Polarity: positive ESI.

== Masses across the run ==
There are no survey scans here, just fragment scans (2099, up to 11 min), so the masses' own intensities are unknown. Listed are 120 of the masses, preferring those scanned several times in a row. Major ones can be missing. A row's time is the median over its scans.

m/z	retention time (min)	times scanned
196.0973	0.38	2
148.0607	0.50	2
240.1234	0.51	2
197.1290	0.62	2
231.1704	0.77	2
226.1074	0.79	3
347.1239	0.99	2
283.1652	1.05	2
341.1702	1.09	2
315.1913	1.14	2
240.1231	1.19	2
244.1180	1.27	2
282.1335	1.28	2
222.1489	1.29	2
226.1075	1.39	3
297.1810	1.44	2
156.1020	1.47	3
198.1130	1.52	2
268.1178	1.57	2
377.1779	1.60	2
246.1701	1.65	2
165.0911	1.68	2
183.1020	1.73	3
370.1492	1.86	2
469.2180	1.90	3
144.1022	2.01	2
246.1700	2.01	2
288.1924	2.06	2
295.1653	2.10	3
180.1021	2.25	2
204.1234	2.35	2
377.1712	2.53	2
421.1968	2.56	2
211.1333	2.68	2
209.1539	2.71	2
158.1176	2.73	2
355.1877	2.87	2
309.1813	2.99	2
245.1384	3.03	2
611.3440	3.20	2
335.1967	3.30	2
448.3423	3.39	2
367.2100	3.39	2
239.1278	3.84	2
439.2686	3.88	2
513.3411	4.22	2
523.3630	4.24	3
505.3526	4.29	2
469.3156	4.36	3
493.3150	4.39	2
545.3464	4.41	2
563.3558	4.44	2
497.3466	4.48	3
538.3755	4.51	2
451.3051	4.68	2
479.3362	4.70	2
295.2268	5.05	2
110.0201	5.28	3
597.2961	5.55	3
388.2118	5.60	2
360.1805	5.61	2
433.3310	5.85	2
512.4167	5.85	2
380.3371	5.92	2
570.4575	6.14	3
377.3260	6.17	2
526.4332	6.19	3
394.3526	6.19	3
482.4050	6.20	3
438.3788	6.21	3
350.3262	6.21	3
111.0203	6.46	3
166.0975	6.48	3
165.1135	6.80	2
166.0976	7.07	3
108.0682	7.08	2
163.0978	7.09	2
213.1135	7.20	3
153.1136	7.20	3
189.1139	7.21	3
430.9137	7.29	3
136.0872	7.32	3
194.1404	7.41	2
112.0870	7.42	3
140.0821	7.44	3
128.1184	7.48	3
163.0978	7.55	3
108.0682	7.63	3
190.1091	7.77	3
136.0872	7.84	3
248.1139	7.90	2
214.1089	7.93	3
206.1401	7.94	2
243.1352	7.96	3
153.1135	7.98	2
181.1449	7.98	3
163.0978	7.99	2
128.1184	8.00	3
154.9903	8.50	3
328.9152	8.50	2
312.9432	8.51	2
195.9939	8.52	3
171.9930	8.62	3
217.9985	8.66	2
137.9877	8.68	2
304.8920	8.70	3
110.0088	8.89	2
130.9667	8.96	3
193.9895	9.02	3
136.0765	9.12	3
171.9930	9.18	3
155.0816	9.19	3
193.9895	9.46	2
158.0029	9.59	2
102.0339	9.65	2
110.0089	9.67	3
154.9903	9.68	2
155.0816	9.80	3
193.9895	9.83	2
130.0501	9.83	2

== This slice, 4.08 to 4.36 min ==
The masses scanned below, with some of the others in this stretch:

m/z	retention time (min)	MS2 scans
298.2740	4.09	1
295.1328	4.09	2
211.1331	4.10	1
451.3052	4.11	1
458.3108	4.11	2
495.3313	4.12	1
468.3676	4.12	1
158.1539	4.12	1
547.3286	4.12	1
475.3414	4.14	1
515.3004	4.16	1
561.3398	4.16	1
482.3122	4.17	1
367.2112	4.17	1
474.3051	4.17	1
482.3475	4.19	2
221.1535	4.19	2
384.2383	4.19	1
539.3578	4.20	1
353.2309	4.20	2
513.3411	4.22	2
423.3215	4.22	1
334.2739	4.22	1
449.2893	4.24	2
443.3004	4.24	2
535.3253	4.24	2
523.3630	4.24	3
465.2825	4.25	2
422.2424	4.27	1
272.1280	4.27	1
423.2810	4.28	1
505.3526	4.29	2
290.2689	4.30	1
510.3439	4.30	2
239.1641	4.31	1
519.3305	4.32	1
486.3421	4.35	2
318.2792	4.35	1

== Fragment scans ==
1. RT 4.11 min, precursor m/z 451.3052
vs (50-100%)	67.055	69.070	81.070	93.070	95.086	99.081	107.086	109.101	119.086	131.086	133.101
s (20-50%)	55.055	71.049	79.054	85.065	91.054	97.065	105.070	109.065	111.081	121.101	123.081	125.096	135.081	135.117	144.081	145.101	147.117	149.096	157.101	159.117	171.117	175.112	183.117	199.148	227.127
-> Best ion formula, uncertain: C26H43O6+.
Peak assignments: m/z 55.055 C4H7+ | m/z 67.055 C5H7+ | m/z 69.070 C5H9+ | m/z 71.049 C4H7O+ | m/z 79.054 C6H7+ | m/z 81.070 C6H9+ | m/z 85.065 C5H9O+ | m/z 91.054 C7H7+ | m/z 93.070 C7H9+ | m/z 95.086 C7H11+ | m/z 97.065 C6H9O+ | m/z 99.081 C6H11O+ | m/z 105.070 C8H9+ | m/z 107.086 C8H11+ | m/z 109.065 C7H9O+ | m/z 109.101 C8H13+ | m/z 111.081 C7H11O+ | m/z 119.086 C9H11+ | m/z 121.101 C9H13+ | m/z 123.081 C8H11O+ | m/z 125.096 C8H13O+ | m/z 131.086 C10H11+ | m/z 133.101 C10H13+ | m/z 135.081 C9H11O+ | m/z 135.117 C10H15+ | m/z 145.101 C11H13+ | m/z 147.117 C11H15+ | m/z 149.096 C10H13O+ | m/z 157.101 C12H13+ | m/z 159.117 C12H15+ | m/z 171.117 C13H15+ | m/z 175.112 C12H15O+ | m/z 183.117 C14H15+ | m/z 199.148 C15H19+ | m/z 227.127 C12H19O4+

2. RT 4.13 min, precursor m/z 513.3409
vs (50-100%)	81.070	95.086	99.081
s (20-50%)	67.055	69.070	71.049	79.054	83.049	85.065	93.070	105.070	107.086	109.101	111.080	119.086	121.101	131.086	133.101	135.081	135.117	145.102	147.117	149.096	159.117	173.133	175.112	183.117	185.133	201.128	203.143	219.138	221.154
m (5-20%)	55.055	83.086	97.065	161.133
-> Best ion formula, uncertain: C28H49O8+. Another ion of the same compound would help confirm this.
Peak assignments: m/z 55.055 C4H7+ | m/z 67.055 C5H7+ | m/z 69.070 C5H9+ | m/z 71.049 C4H7O+ | m/z 79.054 C6H7+ | m/z 81.070 C6H9+ | m/z 83.049 C5H7O+ | m/z 83.086 C6H11+ | m/z 85.065 C5H9O+ | m/z 93.070 C7H9+ | m/z 95.086 C7H11+ | m/z 97.065 C6H9O+ | m/z 99.081 C6H11O+ | m/z 105.070 C8H9+ | m/z 107.086 C8H11+ | m/z 109.101 C8H13+ | m/z 111.080 C7H11O+ | m/z 119.086 C9H11+ | m/z 121.101 C9H13+ | m/z 131.086 C10H11+ | m/z 133.101 C10H13+ | m/z 135.081 C9H11O+ | m/z 135.117 C10H15+ | m/z 145.102 C11H13+ | m/z 147.117 C11H15+ | m/z 149.096 C10H13O+ | m/z 159.117 C12H15+ | m/z 161.133 C12H17+ | m/z 173.133 C13H17+ | m/z 175.112 C12H15O+ | m/z 183.117 C14H15+ | m/z 185.133 C14H17+ | m/z 201.128 C14H17O+ | m/z 203.143 C14H19O+ | m/z 219.138 C14H19O2+ | m/z 221.154 C14H21O2+

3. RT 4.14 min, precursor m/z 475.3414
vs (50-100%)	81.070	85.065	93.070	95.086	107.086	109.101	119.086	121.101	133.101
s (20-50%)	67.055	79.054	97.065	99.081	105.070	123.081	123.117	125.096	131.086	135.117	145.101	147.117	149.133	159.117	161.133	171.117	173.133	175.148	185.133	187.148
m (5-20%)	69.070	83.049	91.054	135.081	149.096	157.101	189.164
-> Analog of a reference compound (CC(C(O)C=CC(C)(C)O)C1CCC2(C)C3C(=O)C=C4C(CCC(O)C4(C)C)C3(C)CCC12C); mass difference +1.9793, +O -CH2. Formula C29H46O5, [M+H]+. Treat the relationship as a lead only.
Peak assignments: m/z 67.055 C5H7+ | m/z 69.070 C5H9+ | m/z 79.054 C6H7+ | m/z 81.070 C6H9+ | m/z 83.049 C5H7O+ | m/z 85.065 C5H9O+ | m/z 91.054 C7H7+ | m/z 93.070 C7H9+ | m/z 95.086 C7H11+ | m/z 97.065 C6H9O+ | m/z 105.070 C8H9+ | m/z 107.086 C8H11+ | m/z 109.101 C8H13+ | m/z 119.086 C9H11+ | m/z 121.101 C9H13+ | m/z 123.081 C8H11O+ | m/z 123.117 C9H15+ | m/z 125.096 C8H13O+ | m/z 131.086 C10H11+ | m/z 133.101 C10H13+ | m/z 135.081 C9H11O+ | m/z 135.117 C10H15+ | m/z 145.101 C11H13+ | m/z 147.117 C11H15+ | m/z 149.096 C10H13O+ | m/z 149.133 C11H17+ | m/z 157.101 C12H13+ | m/z 159.117 C12H15+ | m/z 161.133 C12H17+ | m/z 171.117 C13H15+ | m/z 173.133 C13H17+ | m/z 175.148 C13H19+ | m/z 185.133 C14H17+ | m/z 187.148 C14H19+ | m/z 189.164 C14H21+

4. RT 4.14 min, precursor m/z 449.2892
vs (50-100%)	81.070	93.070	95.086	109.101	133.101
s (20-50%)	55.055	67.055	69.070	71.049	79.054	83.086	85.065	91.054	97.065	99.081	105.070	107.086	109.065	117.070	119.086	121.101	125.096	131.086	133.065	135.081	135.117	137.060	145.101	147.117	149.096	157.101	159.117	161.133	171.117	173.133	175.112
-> The ion is C26H41O6+. A better scan would help confirm this.
Peak assignments: m/z 55.055 C4H7+ | m/z 67.055 C5H7+ | m/z 69.070 C5H9+ | m/z 71.049 C4H7O+ | m/z 79.054 C6H7+ | m/z 81.070 C6H9+ | m/z 83.086 C6H11+ | m/z 85.065 C5H9O+ | m/z 91.054 C7H7+ | m/z 93.070 C7H9+ | m/z 95.086 C7H11+ | m/z 97.065 C6H9O+ | m/z 99.081 C6H11O+ | m/z 105.070 C8H9+ | m/z 107.086 C8H11+ | m/z 109.065 C7H9O+ | m/z 109.101 C8H13+ | m/z 117.070 C9H9+ | m/z 119.086 C9H11+ | m/z 121.101 C9H13+ | m/z 125.096 C8H13O+ | m/z 131.086 C10H11+ | m/z 133.065 C9H9O+ | m/z 133.101 C10H13+ | m/z 135.081 C9H11O+ | m/z 135.117 C10H15+ | m/z 137.060 C8H9O2+ | m/z 145.101 C11H13+ | m/z 147.117 C11H15+ | m/z 149.096 C10H13O+ | m/z 157.101 C12H13+ | m/z 159.117 C12H15+ | m/z 161.133 C12H17+ | m/z 171.117 C13H15+ | m/z 173.133 C13H17+ | m/z 175.112 C12H15O+

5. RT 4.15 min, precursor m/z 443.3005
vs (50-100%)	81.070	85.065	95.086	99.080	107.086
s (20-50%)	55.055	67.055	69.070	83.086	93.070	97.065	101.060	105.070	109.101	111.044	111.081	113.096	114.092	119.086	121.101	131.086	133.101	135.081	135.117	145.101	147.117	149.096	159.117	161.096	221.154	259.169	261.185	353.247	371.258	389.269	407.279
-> Best ion formula, uncertain: C24H43O7+.
Peak assignments: m/z 55.055 C4H7+ | m/z 67.055 C5H7+ | m/z 69.070 C5H9+ | m/z 81.070 C6H9+ | m/z 83.086 C6H11+ | m/z 85.065 C5H9O+ | m/z 93.070 C7H9+ | m/z 95.086 C7H11+ | m/z 97.065 C6H9O+ | m/z 99.080 C6H11O+ | m/z 101.060 C5H9O2+ | m/z 105.070 C8H9+ | m/z 107.086 C8H11+ | m/z 109.101 C8H13+ | m/z 111.044 C6H7O2+ | m/z 111.081 C7H11O+ | m/z 113.096 C7H13O+ | m/z 119.086 C9H11+ | m/z 121.101 C9H13+ | m/z 131.086 C10H11+ | m/z 133.101 C10H13+ | m/z 135.081 C9H11O+ | m/z 135.117 C10H15+ | m/z 145.101 C11H13+ | m/z 147.117 C11H15+ | m/z 149.096 C10H13O+ | m/z 159.117 C12H15+ | m/z 161.096 C11H13O+ | m/z 221.154 C14H21O2+ | m/z 353.247 C24H33O2+ | m/z 371.258 C24H35O3+ | m/z 389.269 C24H37O4+ loss of 3 H2O | m/z 407.279 C24H39O5+ loss of 2 H2O

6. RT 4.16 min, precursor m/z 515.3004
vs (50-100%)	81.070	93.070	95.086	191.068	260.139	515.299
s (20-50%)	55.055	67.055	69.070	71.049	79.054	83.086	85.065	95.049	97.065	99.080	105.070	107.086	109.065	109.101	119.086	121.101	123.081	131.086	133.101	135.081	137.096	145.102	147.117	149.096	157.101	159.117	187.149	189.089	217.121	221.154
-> Best ion formula, uncertain: C30H43O7+.
Peak assignments: m/z 55.055 C4H7+ | m/z 67.055 C5H7+ | m/z 69.070 C5H9+ | m/z 71.049 C4H7O+ | m/z 79.054 C6H7+ | m/z 81.070 C6H9+ | m/z 83.086 C6H11+ | m/z 85.065 C5H9O+ | m/z 93.070 C7H9+ | m/z 95.049 C6H7O+ | m/z 95.086 C7H11+ | m/z 97.065 C6H9O+ | m/z 99.080 C6H11O+ | m/z 105.070 C8H9+ | m/z 107.086 C8H11+ | m/z 109.065 C7H9O+ | m/z 109.101 C8H13+ | m/z 119.086 C9H11+ | m/z 121.101 C9H13+ | m/z 123.081 C8H11O+ | m/z 131.086 C10H11+ | m/z 133.101 C10H13+ | m/z 135.081 C9H11O+ | m/z 137.096 C9H13O+ | m/z 145.102 C11H13+ | m/z 147.117 C11H15+ | m/z 149.096 C10H13O+ | m/z 157.101 C12H13+ | m/z 159.117 C12H15+ | m/z 187.149 C14H19+ | m/z 221.154 C14H21O2+ | m/z 515.299 C30H43O7+ precursor

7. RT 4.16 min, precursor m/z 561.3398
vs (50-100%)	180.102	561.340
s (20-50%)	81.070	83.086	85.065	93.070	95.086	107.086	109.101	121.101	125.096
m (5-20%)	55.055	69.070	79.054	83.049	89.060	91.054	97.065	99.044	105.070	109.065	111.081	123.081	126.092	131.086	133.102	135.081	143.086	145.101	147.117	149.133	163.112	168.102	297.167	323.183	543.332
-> Best ion formula, uncertain: C30H50NaO8+. The call may need more than this one scan.
Peak assignments: m/z 55.055 C4H7+ | m/z 69.070 C5H9+ | m/z 79.054 C6H7+ | m/z 81.070 C6H9+ | m/z 83.049 C5H7O+ | m/z 83.086 C6H11+ | m/z 85.065 C5H9O+ | m/z 91.054 C7H7+ | m/z 93.070 C7H9+ | m/z 95.086 C7H11+ | m/z 97.065 C6H9O+ | m/z 99.044 C5H7O2+ | m/z 105.070 C8H9+ | m/z 107.086 C8H11+ | m/z 109.065 C7H9O+ | m/z 109.101 C8H13+ | m/z 111.081 C7H11O+ | m/z 121.101 C9H13+ | m/z 123.081 C8H11O+ | m/z 125.096 C8H13O+ | m/z 131.086 C10H11+ | m/z 133.102 C10H13+ | m/z 135.081 C9H11O+ | m/z 143.086 C11H11+ | m/z 145.101 C11H13+ | m/z 147.117 C11H15+ | m/z 149.133 C11H17+ | m/z 163.112 C11H15O+ | m/z 297.167 C14H26NaO5+ | m/z 323.183 C16H28NaO5+ | m/z 543.332 C30H48NaO7+ loss of H2O | m/z 561.340 C30H50NaO8+ precursor

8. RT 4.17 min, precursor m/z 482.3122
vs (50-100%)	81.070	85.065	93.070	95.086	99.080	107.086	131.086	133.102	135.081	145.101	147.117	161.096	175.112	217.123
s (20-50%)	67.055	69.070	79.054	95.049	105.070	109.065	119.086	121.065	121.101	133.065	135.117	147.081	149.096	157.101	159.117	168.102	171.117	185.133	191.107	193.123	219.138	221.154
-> Precursor ion composition C26H44NO7+; no structure assigned.
Peak assignments: m/z 67.055 C5H7+ | m/z 69.070 C5H9+ | m/z 79.054 C6H7+ | m/z 81.070 C6H9+ | m/z 85.065 C5H9O+ | m/z 93.070 C7H9+ | m/z 95.049 C6H7O+ | m/z 95.086 C7H11+ | m/z 99.080 C6H11O+ | m/z 105.070 C8H9+ | m/z 107.086 C8H11+ | m/z 109.065 C7H9O+ | m/z 119.086 C9H11+ | m/z 121.065 C8H9O+ | m/z 121.101 C9H13+ | m/z 131.086 C10H11+ | m/z 133.065 C9H9O+ | m/z 133.102 C10H13+ | m/z 135.081 C9H11O+ | m/z 135.117 C10H15+ | m/z 145.101 C11H13+ | m/z 147.081 C10H11O+ | m/z 147.117 C11H15+ | m/z 149.096 C10H13O+ | m/z 157.101 C12H13+ | m/z 159.117 C12H15+ | m/z 161.096 C11H13O+ | m/z 168.102 C9H14NO2+ | m/z 171.117 C13H15+ | m/z 175.112 C12H15O+ | m/z 185.133 C14H17+ | m/z 191.107 C12H15O2+ | m/z 193.123 C12H17O2+ | m/z 217.123 C14H17O2+ | m/z 219.138 C14H19O2+ | m/z 221.154 C14H21O2+

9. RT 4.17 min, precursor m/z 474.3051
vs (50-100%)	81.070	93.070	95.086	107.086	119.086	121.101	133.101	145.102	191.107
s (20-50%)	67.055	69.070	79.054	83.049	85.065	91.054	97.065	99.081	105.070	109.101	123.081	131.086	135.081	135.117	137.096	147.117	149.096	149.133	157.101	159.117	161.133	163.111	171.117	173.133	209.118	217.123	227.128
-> Level 4: C24H40O8 | [M+NH4]+.
Peak assignments: m/z 67.055 C5H7+ | m/z 69.070 C5H9+ | m/z 79.054 C6H7+ | m/z 81.070 C6H9+ | m/z 83.049 C5H7O+ | m/z 85.065 C5H9O+ | m/z 91.054 C7H7+ | m/z 93.070 C7H9+ | m/z 95.086 C7H11+ | m/z 97.065 C6H9O+ | m/z 99.081 C6H11O+ | m/z 105.070 C8H9+ | m/z 107.086 C8H11+ | m/z 109.101 C8H13+ | m/z 119.086 C9H11+ | m/z 121.101 C9H13+ | m/z 123.081 C8H11O+ | m/z 131.086 C10H11+ | m/z 133.101 C10H13+ | m/z 135.081 C9H11O+ | m/z 135.117 C10H15+ | m/z 137.096 C9H13O+ | m/z 145.102 C11H13+ | m/z 147.117 C11H15+ | m/z 149.096 C10H13O+ | m/z 149.133 C11H17+ | m/z 157.101 C12H13+ | m/z 159.117 C12H15+ | m/z 161.133 C12H17+ | m/z 163.111 C11H15O+ | m/z 171.117 C13H15+ | m/z 173.133 C13H17+ | m/z 191.107 C12H15O2+ | m/z 209.118 C12H17O3+ | m/z 217.123 C14H17O2+ | m/z 227.128 C12H19O4+

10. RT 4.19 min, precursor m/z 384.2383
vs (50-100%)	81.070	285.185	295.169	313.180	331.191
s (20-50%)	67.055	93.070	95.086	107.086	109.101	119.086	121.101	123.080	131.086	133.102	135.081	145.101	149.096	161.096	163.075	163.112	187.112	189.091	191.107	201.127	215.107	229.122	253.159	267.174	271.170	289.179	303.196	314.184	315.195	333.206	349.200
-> Likely formula C20H30O6 ([M+NH4]+, ion C20H34NO6+).
Peak assignments: m/z 67.055 C5H7+ | m/z 81.070 C6H9+ | m/z 93.070 C7H9+ | m/z 95.086 C7H11+ | m/z 107.086 C8H11+ | m/z 109.101 C8H13+ | m/z 119.086 C9H11+ | m/z 121.101 C9H13+ | m/z 123.080 C8H11O+ | m/z 131.086 C10H11+ | m/z 133.102 C10H13+ | m/z 135.081 C9H11O+ | m/z 145.101 C11H13+ | m/z 149.096 C10H13O+ | m/z 161.096 C11H13O+ | m/z 163.075 C10H11O2+ | m/z 163.112 C11H15O+ | m/z 187.112 C13H15O+ | m/z 189.091 C12H13O2+ | m/z 191.107 C12H15O2+ | m/z 201.127 C14H17O+ | m/z 253.159 C18H21O+ | m/z 267.174 C19H23O+ | m/z 271.170 C18H23O2+ | m/z 285.185 C19H25O2+ | m/z 289.179 C18H25O3+ | m/z 295.169 C20H23O2+ | m/z 303.196 C19H27O3+ | m/z 313.180 C20H25O3+ | m/z 331.191 C20H27O4+ loss of 2 H2O + NH3 | m/z 349.200 C20H29O5+ loss of H2O + NH3

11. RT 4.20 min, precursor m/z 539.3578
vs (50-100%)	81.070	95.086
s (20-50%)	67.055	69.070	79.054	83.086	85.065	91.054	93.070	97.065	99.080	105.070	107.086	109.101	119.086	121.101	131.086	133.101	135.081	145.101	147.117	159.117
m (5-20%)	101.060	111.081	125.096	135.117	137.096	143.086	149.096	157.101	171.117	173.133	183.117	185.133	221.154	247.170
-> Ranked ion formulas (unconfirmed): C30H51O8+, score 0.81. Assuming C30H51O8+: assigned product ions: 247.170 C16H23O2+, 221.154 C14H21O2+, 185.133 C14H17+, 183.117 C14H15+, 173.133 C13H17+, 171.117 C13H15+, 159.117 C12H15+, 157.101 C12H13+, 149.096 C10H13O+, 147.117 C11H15+, 145.101 C11H13+, 143.086 C11H11+, 137.096 C9H13O+, 135.117 C10H15+, 135.081 C9H11O+, 133.101 C10H13+, 131.086 C10H11+, 125.096 C8H13O+, 121.101 C9H13+, 119.086 C9H11+, 111.081 C7H11O+, 109.101 C8H13+, 107.086 C8H11+, 105.070 C8H9+, 101.060 C5H9O2+, 99.080 C6H11O+, 97.065 C6H9O+, 95.086 C7H11+, 93.070 C7H9+, 91.054 C7H7+, 85.065 C5H9O+, 83.086 C6H11+, 81.070 C6H9+, 79.054 C6H7+, 69.070 C5H9+, 67.055 C5H7+.

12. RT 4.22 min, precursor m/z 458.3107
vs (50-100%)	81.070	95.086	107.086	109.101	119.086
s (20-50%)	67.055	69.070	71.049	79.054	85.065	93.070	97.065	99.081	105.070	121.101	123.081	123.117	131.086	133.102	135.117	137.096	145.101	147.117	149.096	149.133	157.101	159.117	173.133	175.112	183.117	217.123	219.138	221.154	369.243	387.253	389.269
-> Likely formula C24H40O7 ([M+NH4]+, ion C24H44NO7+).
Peak assignments: m/z 67.055 C5H7+ | m/z 69.070 C5H9+ | m/z 71.049 C4H7O+ | m/z 79.054 C6H7+ | m/z 81.070 C6H9+ | m/z 85.065 C5H9O+ | m/z 93.070 C7H9+ | m/z 95.086 C7H11+ | m/z 97.065 C6H9O+ | m/z 99.081 C6H11O+ | m/z 105.070 C8H9+ | m/z 107.086 C8H11+ | m/z 109.101 C8H13+ | m/z 119.086 C9H11+ | m/z 121.101 C9H13+ | m/z 123.081 C8H11O+ | m/z 123.117 C9H15+ | m/z 131.086 C10H11+ | m/z 133.102 C10H13+ | m/z 135.117 C10H15+ | m/z 137.096 C9H13O+ | m/z 145.101 C11H13+ | m/z 147.117 C11H15+ | m/z 149.096 C10H13O+ | m/z 149.133 C11H17+ | m/z 157.101 C12H13+ | m/z 159.117 C12H15+ | m/z 173.133 C13H17+ | m/z 175.112 C12H15O+ | m/z 183.117 C14H15+ | m/z 217.123 C14H17O2+ | m/z 219.138 C14H19O2+ | m/z 221.154 C14H21O2+ | m/z 369.243 C24H33O3+ | m/z 387.253 C24H35O4+

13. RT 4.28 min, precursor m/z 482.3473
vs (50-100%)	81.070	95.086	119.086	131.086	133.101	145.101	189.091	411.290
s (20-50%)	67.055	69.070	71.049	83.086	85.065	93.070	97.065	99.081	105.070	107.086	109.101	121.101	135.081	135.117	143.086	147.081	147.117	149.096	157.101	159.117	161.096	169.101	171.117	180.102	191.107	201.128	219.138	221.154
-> The ion is C27H48NO6+. Class: Steroids and steroid derivatives. A better scan would help confirm this.
Peak assignments: m/z 67.055 C5H7+ | m/z 69.070 C5H9+ | m/z 71.049 C4H7O+ | m/z 81.070 C6H9+ | m/z 83.086 C6H11+ | m/z 85.065 C5H9O+ | m/z 93.070 C7H9+ | m/z 95.086 C7H11+ | m/z 97.065 C6H9O+ | m/z 99.081 C6H11O+ | m/z 105.070 C8H9+ | m/z 107.086 C8H11+ | m/z 109.101 C8H13+ | m/z 119.086 C9H11+ | m/z 121.101 C9H13+ | m/z 131.086 C10H11+ | m/z 133.101 C10H13+ | m/z 135.081 C9H11O+ | m/z 135.117 C10H15+ | m/z 143.086 C11H11+ | m/z 145.101 C11H13+ | m/z 147.081 C10H11O+ | m/z 147.117 C11H15+ | m/z 149.096 C10H13O+ | m/z 157.101 C12H13+ | m/z 159.117 C12H15+ | m/z 161.096 C11H13O+ | m/z 169.101 C13H13+ | m/z 171.117 C13H15+ | m/z 180.102 C10H14NO2+ | m/z 189.091 C12H13O2+ | m/z 191.107 C12H15O2+ | m/z 201.128 C14H17O+ | m/z 219.138 C14H19O2+ | m/z 221.154 C14H21O2+ | m/z 411.290 C27H39O3+

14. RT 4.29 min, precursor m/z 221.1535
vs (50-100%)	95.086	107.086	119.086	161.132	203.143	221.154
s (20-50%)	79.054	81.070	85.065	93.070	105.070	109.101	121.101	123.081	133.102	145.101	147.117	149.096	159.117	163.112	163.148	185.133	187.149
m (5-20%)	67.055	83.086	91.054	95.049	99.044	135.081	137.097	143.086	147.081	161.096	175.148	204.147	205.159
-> The ion is C14H21O2+.
Peak assignments: m/z 67.055 C5H7+ | m/z 79.054 C6H7+ | m/z 81.070 C6H9+ | m/z 83.086 C6H11+ | m/z 85.065 C5H9O+ | m/z 91.054 C7H7+ | m/z 93.070 C7H9+ | m/z 95.049 C6H7O+ | m/z 95.086 C7H11+ | m/z 99.044 C5H7O2+ | m/z 105.070 C8H9+ | m/z 107.086 C8H11+ | m/z 109.101 C8H13+ | m/z 119.086 C9H11+ | m/z 121.101 C9H13+ | m/z 123.081 C8H11O+ loss of C6H10O | m/z 133.102 C10H13+ loss of C4H8O2 | m/z 135.081 C9H11O+ loss of C5H10O | m/z 137.097 C9H13O+ loss of C5H8O | m/z 143.086 C11H11+ | m/z 145.101 C11H13+ loss of C3H8O2 | m/z 147.081 C10H11O+ loss of C4H10O | m/z 147.117 C11H15+ loss of C3H6O2 | m/z 149.096 C10H13O+ loss of C4H8O | m/z 159.117 C12H15+ loss of C2H6O2 | m/z 161.096 C11H13O+ loss of C3H8O | m/z 161.132 C12H17+ loss of C2H4O2 | m/z 163.112 C11H15O+ loss of C3H6O | m/z 163.148 C12H19+ loss of C2H2O2 | m/z 175.148 C13H19+ loss of CH2O2 | m/z 185.133 C14H17+ loss of 2 H2O | m/z 203.143 C14H19O+ loss of H2O | m/z 221.154 C14H21O2+ precursor

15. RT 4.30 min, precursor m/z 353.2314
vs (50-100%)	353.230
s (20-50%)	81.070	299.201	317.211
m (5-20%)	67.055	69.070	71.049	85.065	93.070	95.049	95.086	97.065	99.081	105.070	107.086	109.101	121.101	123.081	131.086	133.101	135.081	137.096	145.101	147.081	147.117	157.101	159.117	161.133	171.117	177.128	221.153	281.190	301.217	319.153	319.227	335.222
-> Level 3: related to the [M+H-H2O]+ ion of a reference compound, CC1CCC2(CO)C(C(=O)O)=CCCC2C1(C)CCC(CO)CCO, with +O (+15.9949 Da). That gives C20H33O5+. Treat the relationship as a lead only.
Peak assignments: m/z 67.055 C5H7+ | m/z 69.070 C5H9+ | m/z 71.049 C4H7O+ | m/z 81.070 C6H9+ | m/z 85.065 C5H9O+ | m/z 93.070 C7H9+ | m/z 95.049 C6H7O+ | m/z 95.086 C7H11+ | m/z 97.065 C6H9O+ | m/z 99.081 C6H11O+ | m/z 105.070 C8H9+ | m/z 107.086 C8H11+ | m/z 109.101 C8H13+ | m/z 121.101 C9H13+ | m/z 123.081 C8H11O+ | m/z 131.086 C10H11+ | m/z 133.101 C10H13+ | m/z 135.081 C9H11O+ | m/z 137.096 C9H13O+ | m/z 145.101 C11H13+ | m/z 147.081 C10H11O+ | m/z 147.117 C11H15+ | m/z 157.101 C12H13+ | m/z 159.117 C12H15+ | m/z 161.133 C12H17+ | m/z 171.117 C13H15+ | m/z 177.128 C12H17O+ | m/z 281.190 C20H25O+ | m/z 299.201 C20H27O2+ loss of 3 H2O | m/z 317.211 C20H29O3+ loss of 2 H2O | m/z 353.230 C20H33O5+ precursor

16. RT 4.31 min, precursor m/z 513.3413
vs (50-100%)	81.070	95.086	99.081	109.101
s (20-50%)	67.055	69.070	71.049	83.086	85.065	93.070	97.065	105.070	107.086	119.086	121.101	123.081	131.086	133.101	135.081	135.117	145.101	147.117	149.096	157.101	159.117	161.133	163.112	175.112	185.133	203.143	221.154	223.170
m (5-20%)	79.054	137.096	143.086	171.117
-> Fragments with one fitting formula: 171.117 C13H15+, 163.112 C11H15O+, 161.133 C12H17+, 159.117 C12H15+, 157.101 C12H13+, 149.096 C10H13O+, 147.117 C11H15+, 145.101 C11H13+, 143.086 C11H11+, 137.096 C9H13O+, 135.117 C10H15+, 135.081 C9H11O+, 133.101 C10H13+, 131.086 C10H11+, 123.081 C8H11O+, 121.101 C9H13+, 119.086 C9H11+, 109.101 C8H13+, 107.086 C8H11+, 105.070 C8H9+, 99.081 C6H11O+, 97.065 C6H9O+, 95.086 C7H11+, 93.070 C7H9+, 85.065 C5H9O+, 83.086 C6H11+, 81.070 C6H9+, 79.054 C6H7+, 71.049 C4H7O+, 69.070 C5H9+, 67.055 C5H7+. Ranked ion formulas (unconfirmed): C28H49O8+, score 0.46. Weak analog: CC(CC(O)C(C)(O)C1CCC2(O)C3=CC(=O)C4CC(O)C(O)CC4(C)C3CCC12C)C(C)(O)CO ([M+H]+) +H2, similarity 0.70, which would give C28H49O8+.

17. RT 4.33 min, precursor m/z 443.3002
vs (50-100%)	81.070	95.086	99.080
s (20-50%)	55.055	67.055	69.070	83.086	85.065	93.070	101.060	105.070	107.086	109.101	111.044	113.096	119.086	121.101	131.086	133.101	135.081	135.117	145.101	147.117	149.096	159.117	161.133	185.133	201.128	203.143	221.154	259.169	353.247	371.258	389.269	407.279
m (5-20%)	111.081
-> Best ion formula, uncertain: C24H43O7+. A better scan would help confirm this.
Peak assignments: m/z 55.055 C4H7+ | m/z 67.055 C5H7+ | m/z 69.070 C5H9+ | m/z 81.070 C6H9+ | m/z 83.086 C6H11+ | m/z 85.065 C5H9O+ | m/z 93.070 C7H9+ | m/z 95.086 C7H11+ | m/z 99.080 C6H11O+ | m/z 101.060 C5H9O2+ | m/z 105.070 C8H9+ | m/z 107.086 C8H11+ | m/z 109.101 C8H13+ | m/z 111.044 C6H7O2+ | m/z 111.081 C7H11O+ | m/z 113.096 C7H13O+ | m/z 119.086 C9H11+ | m/z 121.101 C9H13+ | m/z 131.086 C10H11+ | m/z 133.101 C10H13+ | m/z 135.081 C9H11O+ | m/z 135.117 C10H15+ | m/z 145.101 C11H13+ | m/z 147.117 C11H15+ | m/z 149.096 C10H13O+ | m/z 159.117 C12H15+ | m/z 161.133 C12H17+ | m/z 185.133 C14H17+ | m/z 201.128 C14H17O+ | m/z 203.143 C14H19O+ | m/z 221.154 C14H21O2+ | m/z 353.247 C24H33O2+ | m/z 371.258 C24H35O3+ | m/z 389.269 C24H37O4+ loss of 3 H2O | m/z 407.279 C24H39O5+ loss of 2 H2O

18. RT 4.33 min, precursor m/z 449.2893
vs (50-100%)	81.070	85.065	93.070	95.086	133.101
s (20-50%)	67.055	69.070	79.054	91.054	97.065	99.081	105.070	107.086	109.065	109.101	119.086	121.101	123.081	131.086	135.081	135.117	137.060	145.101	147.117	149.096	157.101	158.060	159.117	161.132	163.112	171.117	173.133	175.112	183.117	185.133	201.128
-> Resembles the [M+H]+ spectrum of 5-[5-(acetyloxymethyl)-1,2,4a-trimethyl-7-oxo-3,4,8,8a-tetrahydro-2H-naphthalen-1-yl]-3-methylpentanoic acid (CC(=O)OCC1=CC(=O)CC2C1(C)CCC(C)C2(C)CCC(C)CC(=O)O, m/z 379.2479); the precursor differs by +C4H6O. Ion C26H41O6+, neutral C26H40O6. The formula is firmer than the structure.
Peak assignments: m/z 67.055 C5H7+ | m/z 69.070 C5H9+ | m/z 79.054 C6H7+ | m/z 81.070 C6H9+ | m/z 85.065 C5H9O+ | m/z 91.054 C7H7+ | m/z 93.070 C7H9+ | m/z 95.086 C7H11+ | m/z 97.065 C6H9O+ | m/z 105.070 C8H9+ | m/z 107.086 C8H11+ | m/z 109.065 C7H9O+ | m/z 109.101 C8H13+ | m/z 119.086 C9H11+ | m/z 121.101 C9H13+ | m/z 123.081 C8H11O+ | m/z 131.086 C10H11+ | m/z 133.101 C10H13+ | m/z 135.081 C9H11O+ | m/z 135.117 C10H15+ | m/z 145.101 C11H13+ | m/z 147.117 C11H15+ | m/z 149.096 C10H13O+ | m/z 157.101 C12H13+ | m/z 159.117 C12H15+ | m/z 161.132 C12H17+ | m/z 163.112 C11H15O+ | m/z 171.117 C13H15+ | m/z 173.133 C13H17+ | m/z 175.112 C12H15O+ | m/z 185.133 C14H17+ | m/z 201.128 C14H17O+

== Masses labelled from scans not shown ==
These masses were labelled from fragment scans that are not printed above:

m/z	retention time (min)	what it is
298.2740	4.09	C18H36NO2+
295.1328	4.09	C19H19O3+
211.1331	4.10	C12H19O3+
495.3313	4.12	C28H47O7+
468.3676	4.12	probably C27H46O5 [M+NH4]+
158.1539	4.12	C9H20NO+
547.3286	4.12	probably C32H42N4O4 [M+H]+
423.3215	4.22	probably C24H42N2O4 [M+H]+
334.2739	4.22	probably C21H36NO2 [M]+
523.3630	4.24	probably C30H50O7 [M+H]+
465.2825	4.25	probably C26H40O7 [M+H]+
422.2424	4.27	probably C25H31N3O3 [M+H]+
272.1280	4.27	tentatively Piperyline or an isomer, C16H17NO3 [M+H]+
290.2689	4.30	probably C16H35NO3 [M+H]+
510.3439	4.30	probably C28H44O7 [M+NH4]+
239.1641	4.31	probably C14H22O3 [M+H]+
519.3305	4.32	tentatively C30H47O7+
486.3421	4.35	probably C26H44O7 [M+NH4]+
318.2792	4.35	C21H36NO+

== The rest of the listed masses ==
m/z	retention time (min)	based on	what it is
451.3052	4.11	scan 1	tentatively C26H43O6+
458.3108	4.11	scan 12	probably C24H40O7 [M+NH4]+
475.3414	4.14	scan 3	probably C29H46O5 [M+H]+
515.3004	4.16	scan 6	tentatively C30H43O7+
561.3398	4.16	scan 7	tentatively C30H50NaO8+
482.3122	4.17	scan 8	C26H44NO7+
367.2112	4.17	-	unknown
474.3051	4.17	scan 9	probably C24H40O8 [M+NH4]+
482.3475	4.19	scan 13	probably C27H48NO6+
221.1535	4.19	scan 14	C14H21O2+
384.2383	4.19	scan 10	probably C20H30O6 [M+NH4]+
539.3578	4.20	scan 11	unknown
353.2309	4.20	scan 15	C20H33O5+
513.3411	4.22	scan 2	tentatively C28H49O8+
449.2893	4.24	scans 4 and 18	probably C26H40O6 [M+H]+
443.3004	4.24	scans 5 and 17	tentatively C24H43O7+
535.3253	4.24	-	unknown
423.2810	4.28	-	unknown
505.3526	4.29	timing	probably [M+H-H2O]+ of the molecule that gives 523.3630 (C30H50O7)

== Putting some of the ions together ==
- At 4.24 min, 2 masses probably come from one molecule, C30H50O7: 523.3630 [M+H]+ and 505.3526 [M+H-H2O]+.